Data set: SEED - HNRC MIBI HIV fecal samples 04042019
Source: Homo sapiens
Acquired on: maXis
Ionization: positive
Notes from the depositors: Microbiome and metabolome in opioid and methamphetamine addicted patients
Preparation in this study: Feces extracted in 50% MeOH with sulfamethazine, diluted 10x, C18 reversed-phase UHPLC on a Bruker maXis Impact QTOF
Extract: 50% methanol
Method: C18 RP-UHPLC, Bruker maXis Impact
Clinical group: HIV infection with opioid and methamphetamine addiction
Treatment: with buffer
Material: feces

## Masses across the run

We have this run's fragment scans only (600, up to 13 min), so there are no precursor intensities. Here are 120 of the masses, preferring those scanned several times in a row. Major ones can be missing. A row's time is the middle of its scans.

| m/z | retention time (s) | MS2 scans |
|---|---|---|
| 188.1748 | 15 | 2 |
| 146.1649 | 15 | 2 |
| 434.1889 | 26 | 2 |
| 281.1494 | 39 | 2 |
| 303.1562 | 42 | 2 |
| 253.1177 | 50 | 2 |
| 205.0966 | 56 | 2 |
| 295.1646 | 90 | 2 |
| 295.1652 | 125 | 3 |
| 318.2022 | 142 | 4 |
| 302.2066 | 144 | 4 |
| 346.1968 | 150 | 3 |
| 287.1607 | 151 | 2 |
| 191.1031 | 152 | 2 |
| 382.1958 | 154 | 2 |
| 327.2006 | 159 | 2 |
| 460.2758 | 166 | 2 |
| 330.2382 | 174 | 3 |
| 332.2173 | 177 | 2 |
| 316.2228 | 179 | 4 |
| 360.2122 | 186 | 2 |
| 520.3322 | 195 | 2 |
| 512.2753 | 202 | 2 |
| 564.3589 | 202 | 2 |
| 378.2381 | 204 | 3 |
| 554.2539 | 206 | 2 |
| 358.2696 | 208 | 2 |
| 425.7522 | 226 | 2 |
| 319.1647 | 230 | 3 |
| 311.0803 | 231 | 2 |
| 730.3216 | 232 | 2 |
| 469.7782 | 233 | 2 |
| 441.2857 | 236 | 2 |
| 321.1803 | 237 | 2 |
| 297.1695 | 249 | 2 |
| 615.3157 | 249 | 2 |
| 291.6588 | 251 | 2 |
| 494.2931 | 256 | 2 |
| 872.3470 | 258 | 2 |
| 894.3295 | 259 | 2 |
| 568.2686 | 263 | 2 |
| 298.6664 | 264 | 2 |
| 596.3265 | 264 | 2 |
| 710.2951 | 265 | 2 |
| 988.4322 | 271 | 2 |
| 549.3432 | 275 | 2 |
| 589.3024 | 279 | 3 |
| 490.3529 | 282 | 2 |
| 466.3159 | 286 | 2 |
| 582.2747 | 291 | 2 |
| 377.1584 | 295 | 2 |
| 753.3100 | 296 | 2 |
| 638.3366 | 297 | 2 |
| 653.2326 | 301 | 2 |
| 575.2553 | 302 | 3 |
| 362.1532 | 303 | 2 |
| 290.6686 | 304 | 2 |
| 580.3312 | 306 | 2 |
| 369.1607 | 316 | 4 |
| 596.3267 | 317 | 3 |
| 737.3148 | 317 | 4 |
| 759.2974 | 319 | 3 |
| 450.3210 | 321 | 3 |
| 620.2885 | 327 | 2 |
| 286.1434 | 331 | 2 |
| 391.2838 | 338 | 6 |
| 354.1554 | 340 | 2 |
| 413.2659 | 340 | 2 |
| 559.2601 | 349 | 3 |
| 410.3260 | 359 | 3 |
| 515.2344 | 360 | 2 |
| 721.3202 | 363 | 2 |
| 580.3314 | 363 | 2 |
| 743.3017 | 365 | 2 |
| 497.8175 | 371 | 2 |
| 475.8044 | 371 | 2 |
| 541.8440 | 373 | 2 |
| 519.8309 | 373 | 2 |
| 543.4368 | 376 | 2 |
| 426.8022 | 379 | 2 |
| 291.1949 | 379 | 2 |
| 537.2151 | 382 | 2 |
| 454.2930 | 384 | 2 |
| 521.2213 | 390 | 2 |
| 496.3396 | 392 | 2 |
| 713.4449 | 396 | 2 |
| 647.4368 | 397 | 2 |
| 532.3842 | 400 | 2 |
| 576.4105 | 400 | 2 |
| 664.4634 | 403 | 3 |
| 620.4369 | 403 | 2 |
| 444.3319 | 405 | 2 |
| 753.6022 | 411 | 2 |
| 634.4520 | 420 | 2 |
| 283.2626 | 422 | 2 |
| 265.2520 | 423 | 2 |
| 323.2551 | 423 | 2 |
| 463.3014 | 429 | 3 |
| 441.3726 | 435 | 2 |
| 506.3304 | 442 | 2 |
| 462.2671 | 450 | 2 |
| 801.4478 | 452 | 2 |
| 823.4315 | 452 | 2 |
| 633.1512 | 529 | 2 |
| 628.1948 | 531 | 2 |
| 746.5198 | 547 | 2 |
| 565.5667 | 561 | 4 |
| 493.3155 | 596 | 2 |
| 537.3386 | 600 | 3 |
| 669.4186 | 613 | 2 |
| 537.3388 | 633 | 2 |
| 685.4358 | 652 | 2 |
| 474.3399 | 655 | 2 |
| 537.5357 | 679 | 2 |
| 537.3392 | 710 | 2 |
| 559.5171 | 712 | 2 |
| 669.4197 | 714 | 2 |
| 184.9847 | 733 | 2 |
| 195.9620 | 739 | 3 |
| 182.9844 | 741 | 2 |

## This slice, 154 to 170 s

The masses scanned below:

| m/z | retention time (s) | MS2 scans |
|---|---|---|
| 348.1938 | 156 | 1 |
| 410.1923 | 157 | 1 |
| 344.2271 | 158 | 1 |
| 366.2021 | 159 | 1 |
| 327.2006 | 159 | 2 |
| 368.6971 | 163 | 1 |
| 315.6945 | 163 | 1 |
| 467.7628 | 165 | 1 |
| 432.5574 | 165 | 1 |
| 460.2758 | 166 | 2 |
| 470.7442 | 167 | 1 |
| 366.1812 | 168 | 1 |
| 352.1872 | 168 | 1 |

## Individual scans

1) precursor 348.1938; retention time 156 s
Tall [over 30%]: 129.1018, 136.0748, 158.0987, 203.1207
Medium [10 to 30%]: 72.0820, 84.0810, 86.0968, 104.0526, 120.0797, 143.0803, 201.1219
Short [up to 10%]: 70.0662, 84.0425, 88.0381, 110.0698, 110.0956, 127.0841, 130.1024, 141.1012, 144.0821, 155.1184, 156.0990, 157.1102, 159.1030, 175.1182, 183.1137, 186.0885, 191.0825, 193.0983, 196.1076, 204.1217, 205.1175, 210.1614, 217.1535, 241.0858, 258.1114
[M+H]+ of C15H29N3O4S; a weak lead is Met-Val-Val, CSCCC(N)C(=O)NC(C(=O)NC(C(=O)O)C(C)C)C(C)C or something close to it. Estimated probability 0.55. Class: Carboxylic acids and derivatives.
Peaks: 84.0810: C5H10N+; 86.0968: C5H12N+; 88.0381: C3H6NO2+; 104.0526: C4H10NS+; 110.0956: C7H12N+; 129.1018: C6H13N2O+; 136.0748: C8H10NO+; 141.1012: C7H13N2O+; 143.0803: C6H11N2O2+; 158.0987: C8H16NS+; 196.1076: C9H14N3O2+; 201.1219: C9H17N2O3+; 203.1207: C9H19N2OS+; 205.1175: C8H17N2O4+; 217.1535: C10H21N2O3+

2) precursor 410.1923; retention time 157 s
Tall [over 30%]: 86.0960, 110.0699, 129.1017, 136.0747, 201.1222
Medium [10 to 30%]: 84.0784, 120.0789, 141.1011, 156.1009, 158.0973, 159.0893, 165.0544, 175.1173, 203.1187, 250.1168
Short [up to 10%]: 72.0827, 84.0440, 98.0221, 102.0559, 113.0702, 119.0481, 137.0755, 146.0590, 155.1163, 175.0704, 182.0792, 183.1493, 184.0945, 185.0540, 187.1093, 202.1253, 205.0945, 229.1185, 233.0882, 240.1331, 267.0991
Likely formula C19H27N3O7 ([M+H]+, ion C19H28N3O7+). Estimated probability 0.90. Class: Polypeptides.
Peaks: 84.0440: C4H6NO+; 86.0960: C5H12N+; 110.0699: C5H8N3+; 113.0702: C5H9N2O+; 119.0481: C8H7O+; 129.1017: C6H13N2O+; 136.0747: C8H10NO+; 141.1011: C7H13N2O+; 146.0590: C9H8NO+; 156.1009: C8H14NO2+; 165.0544: C9H9O3+; 175.0704: C6H11N2O4+; 183.1493: C10H19N2O+; 185.0540: C7H9N2O4+; 201.1222: C9H17N2O3+; 229.1185: C10H17N2O4+; 240.1331: C11H18N3O3+; 250.1168: C12H16N3O3+

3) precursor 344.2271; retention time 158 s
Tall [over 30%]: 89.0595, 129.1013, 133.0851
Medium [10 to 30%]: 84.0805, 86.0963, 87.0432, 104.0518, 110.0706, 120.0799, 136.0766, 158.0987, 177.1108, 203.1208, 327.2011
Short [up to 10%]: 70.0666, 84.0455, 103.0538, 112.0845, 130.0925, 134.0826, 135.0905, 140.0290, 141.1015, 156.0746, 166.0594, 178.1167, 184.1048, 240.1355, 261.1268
Ion formula probably C14H34NO8+. Estimated probability 0.89.
Peaks: 87.0432: C4H7O2+; 89.0595: C4H9O2+; 103.0538: C8H7+; 133.0851: C6H13O3+; 177.1108: C8H17O4+; 327.2011: C14H31O8+ (loss of NH3)

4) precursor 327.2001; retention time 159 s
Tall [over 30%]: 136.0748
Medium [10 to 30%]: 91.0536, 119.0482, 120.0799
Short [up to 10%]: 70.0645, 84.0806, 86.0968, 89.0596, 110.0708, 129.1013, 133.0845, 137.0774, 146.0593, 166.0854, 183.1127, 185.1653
Low-mass fragments fit 110.0708 C5H8N3+, 91.0536 C7H7+, 89.0596 C4H9O2+, 86.0968 C5H12N+, 84.0806 C5H10N+, 70.0645 C4H8N+. Possible markers: 91.0536 (benzyl or tropylium). Formula: undetermined. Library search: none.

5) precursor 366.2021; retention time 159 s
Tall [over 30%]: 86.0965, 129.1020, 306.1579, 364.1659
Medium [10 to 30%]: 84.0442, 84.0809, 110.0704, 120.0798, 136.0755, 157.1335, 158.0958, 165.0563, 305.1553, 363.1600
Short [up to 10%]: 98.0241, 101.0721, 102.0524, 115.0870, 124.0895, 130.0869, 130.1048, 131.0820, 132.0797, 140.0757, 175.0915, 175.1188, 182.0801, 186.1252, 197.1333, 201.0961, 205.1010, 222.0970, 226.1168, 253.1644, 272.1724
Likely formula C18H27N3O5 ([M+H]+, ion C18H28N3O5+). This scan alone may not settle the call. Estimated probability 0.92.
Peaks: 84.0442: C4H6NO+; 84.0809: C5H10N+; 86.0965: C5H12N+; 98.0241: C4H4NO2+; 110.0704: C5H8N3+; 115.0870: C5H11N2O+; 129.1020: C6H13N2O+; 132.0797: C9H10N+; 136.0755: C8H10NO+; 157.1335: C8H17N2O+; 158.0958: C11H12N+; 165.0563: C12H7N+•; 182.0801: C9H12NO3+; 205.1010: C16H13+; 226.1168: C10H16N3O3+

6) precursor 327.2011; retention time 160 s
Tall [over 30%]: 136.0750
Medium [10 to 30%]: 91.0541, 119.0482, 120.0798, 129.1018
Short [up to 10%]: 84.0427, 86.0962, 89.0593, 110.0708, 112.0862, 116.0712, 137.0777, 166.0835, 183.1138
Low-mass fragments fit 136.0750 C8H10NO+, 129.1018 C6H13N2O+, 110.0708 C5H8N3+, 91.0541 C7H7+, 89.0593 C4H9O2+, 86.0962 C5H12N+. Possible markers: 136.0750 (tyrosine immonium), 91.0541 (benzyl or tropylium). Formula: undetermined. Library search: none.

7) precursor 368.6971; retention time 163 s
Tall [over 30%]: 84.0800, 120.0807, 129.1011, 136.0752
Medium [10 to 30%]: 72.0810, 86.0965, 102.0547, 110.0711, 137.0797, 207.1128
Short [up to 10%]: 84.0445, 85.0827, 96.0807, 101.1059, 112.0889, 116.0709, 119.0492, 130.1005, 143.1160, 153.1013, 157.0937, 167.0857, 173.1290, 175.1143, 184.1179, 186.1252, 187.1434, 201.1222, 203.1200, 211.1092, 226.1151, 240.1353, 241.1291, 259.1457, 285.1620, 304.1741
Low-mass fragments fit 136.0752 C8H10NO+, 102.0547 C4H8NO2+, 96.0807 C6H10N+, 86.0965 C5H12N+, 84.0800 C5H10N+, 84.0445 C4H6NO+, 72.0810 C4H10N+. Possible markers: 136.0752 (tyrosine immonium), 86.0965 (leucine or isoleucine immonium), 84.0800 (lysine or pipecolate immonium). Formula: undetermined. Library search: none.

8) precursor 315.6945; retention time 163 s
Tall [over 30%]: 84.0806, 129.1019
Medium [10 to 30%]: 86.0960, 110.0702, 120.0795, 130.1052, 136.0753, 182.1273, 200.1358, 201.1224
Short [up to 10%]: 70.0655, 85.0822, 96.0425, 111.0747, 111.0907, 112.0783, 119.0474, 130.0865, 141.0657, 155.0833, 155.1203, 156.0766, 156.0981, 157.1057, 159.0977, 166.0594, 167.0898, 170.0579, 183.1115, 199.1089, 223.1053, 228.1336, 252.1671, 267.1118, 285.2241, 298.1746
Low-mass fragments fit 111.0907 C6H11N2+, 110.0702 C5H8N3+, 86.0960 C5H12N+, 84.0806 C5H10N+, 70.0655 C4H8N+. Possible markers: 110.0702 (histidine immonium), 86.0960 (leucine or isoleucine immonium), 84.0806 (lysine or pipecolate immonium). Formula: undetermined. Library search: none.

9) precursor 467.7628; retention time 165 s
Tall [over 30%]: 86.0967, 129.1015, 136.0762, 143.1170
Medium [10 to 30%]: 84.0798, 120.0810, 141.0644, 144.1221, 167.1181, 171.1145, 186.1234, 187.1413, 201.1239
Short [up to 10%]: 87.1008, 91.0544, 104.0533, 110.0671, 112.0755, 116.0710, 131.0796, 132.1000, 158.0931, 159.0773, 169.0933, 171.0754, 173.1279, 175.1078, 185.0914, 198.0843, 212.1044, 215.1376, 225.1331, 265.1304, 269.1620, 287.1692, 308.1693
Low-mass fragments fit 173.1279 C8H17N2O2+, 171.0754 C7H11N2O3+, 112.0755 C6H10NO+, 91.0544 C7H7+, 86.0967 C5H12N+, 84.0798 C5H10N+. Possible markers: 86.0967 (leucine or isoleucine immonium), 84.0798 (lysine or pipecolate immonium). Formula: undetermined. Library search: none.

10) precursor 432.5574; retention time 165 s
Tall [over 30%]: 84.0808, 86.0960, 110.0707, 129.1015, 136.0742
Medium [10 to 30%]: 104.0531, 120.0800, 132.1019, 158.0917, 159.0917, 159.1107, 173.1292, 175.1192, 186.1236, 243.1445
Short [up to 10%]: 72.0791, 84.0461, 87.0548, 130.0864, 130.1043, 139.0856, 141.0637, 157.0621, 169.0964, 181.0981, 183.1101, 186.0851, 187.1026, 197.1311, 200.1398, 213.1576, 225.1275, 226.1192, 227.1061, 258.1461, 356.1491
Low-mass fragments fit 159.0917 C10H11N2+, 158.0917 C6H12N3O2+, 132.1019 C6H14NO2+, 130.0864 C6H12NO2+, 110.0707 C5H8N3+, 87.0548 C3H7N2O+, 86.0960 C5H12N+, 84.0808 C5H10N+. Possible markers: 110.0707 (histidine immonium), 86.0960 (leucine or isoleucine immonium), 84.0808 (lysine or pipecolate immonium). Formula: undetermined. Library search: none.

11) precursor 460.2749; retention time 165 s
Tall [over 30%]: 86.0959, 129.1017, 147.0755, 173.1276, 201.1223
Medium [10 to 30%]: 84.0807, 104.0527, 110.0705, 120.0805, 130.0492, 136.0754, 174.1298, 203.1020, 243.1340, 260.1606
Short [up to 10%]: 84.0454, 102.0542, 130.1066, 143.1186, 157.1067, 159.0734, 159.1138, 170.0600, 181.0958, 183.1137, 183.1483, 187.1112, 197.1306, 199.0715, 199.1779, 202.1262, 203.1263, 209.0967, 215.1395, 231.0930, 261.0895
Likely formula C20H37N5O7 ([M+H]+, ion C20H38N5O7+). Estimated probability 0.88.
Peaks: 84.0807: C5H10N+; 86.0959: C5H12N+; 102.0542: C4H8NO2+; 110.0705: C5H8N3+; 129.1017: C6H13N2O+; 130.0492: C5H8NO3+; 136.0754: C8H10NO+; 147.0755: C5H11N2O3+; 170.0600: C11H8NO+; 173.1276: C8H17N2O2+; 181.0958: C9H13N2O2+; 183.1483: C10H19N2O+; 187.1112: C13H15O+; 199.0715: C8H11N2O4+; 201.1223: C9H17N2O3+; 203.1020: C8H15N2O4+; 231.0930: C4H15N4O7+; 243.1340: C11H19N2O4+

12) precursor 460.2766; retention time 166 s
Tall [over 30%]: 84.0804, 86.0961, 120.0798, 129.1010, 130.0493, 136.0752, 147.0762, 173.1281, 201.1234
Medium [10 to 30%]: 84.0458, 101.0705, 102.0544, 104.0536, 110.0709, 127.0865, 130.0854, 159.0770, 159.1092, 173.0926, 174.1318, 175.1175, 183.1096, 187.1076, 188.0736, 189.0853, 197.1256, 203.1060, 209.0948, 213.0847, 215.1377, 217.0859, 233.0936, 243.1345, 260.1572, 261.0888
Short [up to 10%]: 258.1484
Likely formula C20H37N5O7 ([M+H]+, ion C20H38N5O7+). Estimated probability 0.85.
Peaks: 84.0804: C5H10N+; 86.0961: C5H12N+; 101.0705: C4H9N2O+; 102.0544: C4H8NO2+; 110.0709: C5H8N3+; 127.0865: C6H11N2O+; 129.1010: C6H13N2O+; 130.0493: C5H8NO3+; 130.0854: C6H12NO2+; 136.0752: C8H10NO+; 147.0762: C5H11N2O3+; 173.1281: C8H17N2O2+; 175.1175: C6H15N4O2+; 187.1076: C8H15N2O3+; 197.1256: C8H15N5O+•; 201.1234: C9H17N2O3+; 203.1060: C13H15O2+; 209.0948: C15H13O+; 213.0847: C7H11N5O3+•; 215.1377: C10H19N2O3+; 217.0859: C13H13O3+; 233.0936: C15H11N3+•

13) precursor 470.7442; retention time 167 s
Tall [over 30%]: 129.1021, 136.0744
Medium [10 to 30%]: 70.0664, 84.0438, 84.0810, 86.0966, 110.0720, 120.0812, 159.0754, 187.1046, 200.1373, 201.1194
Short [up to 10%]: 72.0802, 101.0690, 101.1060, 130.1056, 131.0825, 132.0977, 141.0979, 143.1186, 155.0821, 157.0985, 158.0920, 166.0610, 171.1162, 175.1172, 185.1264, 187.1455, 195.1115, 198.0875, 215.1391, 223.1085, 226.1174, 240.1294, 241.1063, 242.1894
Low-mass fragments fit 171.1162 C13H15+, 159.0754 C6H11N2O3+, 158.0920 C6H12N3O2+, 129.1021 C6H13N2O+, 86.0966 C5H12N+, 84.0810 C5H10N+, 84.0438 C4H6NO+, 72.0802 C4H10N+. Possible markers: 86.0966 (leucine or isoleucine immonium), 84.0810 (lysine or pipecolate immonium), 84.0438 (glutamate or glutamine fragment). Formula: undetermined. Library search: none.

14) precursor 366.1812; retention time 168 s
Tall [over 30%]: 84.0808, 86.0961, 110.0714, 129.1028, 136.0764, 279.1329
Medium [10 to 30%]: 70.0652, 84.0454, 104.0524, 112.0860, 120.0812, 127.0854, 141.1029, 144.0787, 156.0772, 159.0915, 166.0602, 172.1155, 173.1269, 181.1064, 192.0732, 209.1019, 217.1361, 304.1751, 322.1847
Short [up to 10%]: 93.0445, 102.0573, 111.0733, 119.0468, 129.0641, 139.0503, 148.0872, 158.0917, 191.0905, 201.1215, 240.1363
Low-mass fragments fit 159.0915 C10H11N2+, 158.0917 C6H12N3O2+, 112.0860 C5H10N3+, 93.0445 C5H5N2+, 86.0961 C5H12N+, 84.0808 C5H10N+, 70.0652 C4H8N+. Possible markers: 86.0961 (leucine or isoleucine immonium), 84.0808 (lysine or pipecolate immonium), 70.0652 (proline immonium). Formula: undetermined. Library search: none.

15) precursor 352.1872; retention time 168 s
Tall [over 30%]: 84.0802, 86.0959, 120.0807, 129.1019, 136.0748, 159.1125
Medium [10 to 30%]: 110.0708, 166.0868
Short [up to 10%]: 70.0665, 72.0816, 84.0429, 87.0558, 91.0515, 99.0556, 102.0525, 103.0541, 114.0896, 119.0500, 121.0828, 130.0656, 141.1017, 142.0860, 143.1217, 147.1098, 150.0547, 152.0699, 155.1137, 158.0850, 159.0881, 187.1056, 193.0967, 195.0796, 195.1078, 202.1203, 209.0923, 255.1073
[M+H]+ of C17H25N3O5; a weak lead is Val-Ser-Phe, CC(C)C(N)C(=O)NC(CO)C(=O)NC(Cc1ccccc1)C(=O)O or something close to it. Estimated probability 0.52.
Peaks: 84.0802: C5H10N+; 86.0959: C5H12N+; 87.0558: C3H7N2O+; 99.0556: C4H7N2O+; 103.0541: C8H7+; 110.0708: C5H8N3+; 129.1019: C6H13N2O+; 130.0656: C9H8N+; 136.0748: C8H10NO+; 141.1017: C7H13N2O+; 142.0860: C7H12NO2+; 150.0547: C8H8NO2+; 152.0699: C8H10NO2+; 159.1125: C7H15N2O2+; 193.0967: C10H13N2O2+; 195.0796: C14H11O+; 209.0923: C10H13N2O3+

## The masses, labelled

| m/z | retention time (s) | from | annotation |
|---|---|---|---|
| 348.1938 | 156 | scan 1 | tentatively Met-Val-Val or an isomer, C15H29N3O4S [M+H]+ |
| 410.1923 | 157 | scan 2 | probably C19H27N3O7 [M+H]+ |
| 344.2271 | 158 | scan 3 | tentatively C14H34NO8+ |
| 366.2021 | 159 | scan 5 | probably C18H27N3O5 [M+H]+ |
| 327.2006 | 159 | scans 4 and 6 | unknown |
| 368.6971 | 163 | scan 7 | unknown |
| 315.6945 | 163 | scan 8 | unknown |
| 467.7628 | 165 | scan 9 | unknown |
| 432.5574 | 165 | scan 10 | unknown |
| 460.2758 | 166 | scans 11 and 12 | probably C20H37N5O7 [M+H]+ |
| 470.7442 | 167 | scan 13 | unknown |
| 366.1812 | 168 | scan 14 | unknown |
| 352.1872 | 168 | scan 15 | tentatively Val-Ser-Phe or an isomer, C17H25N3O5 [M+H]+ |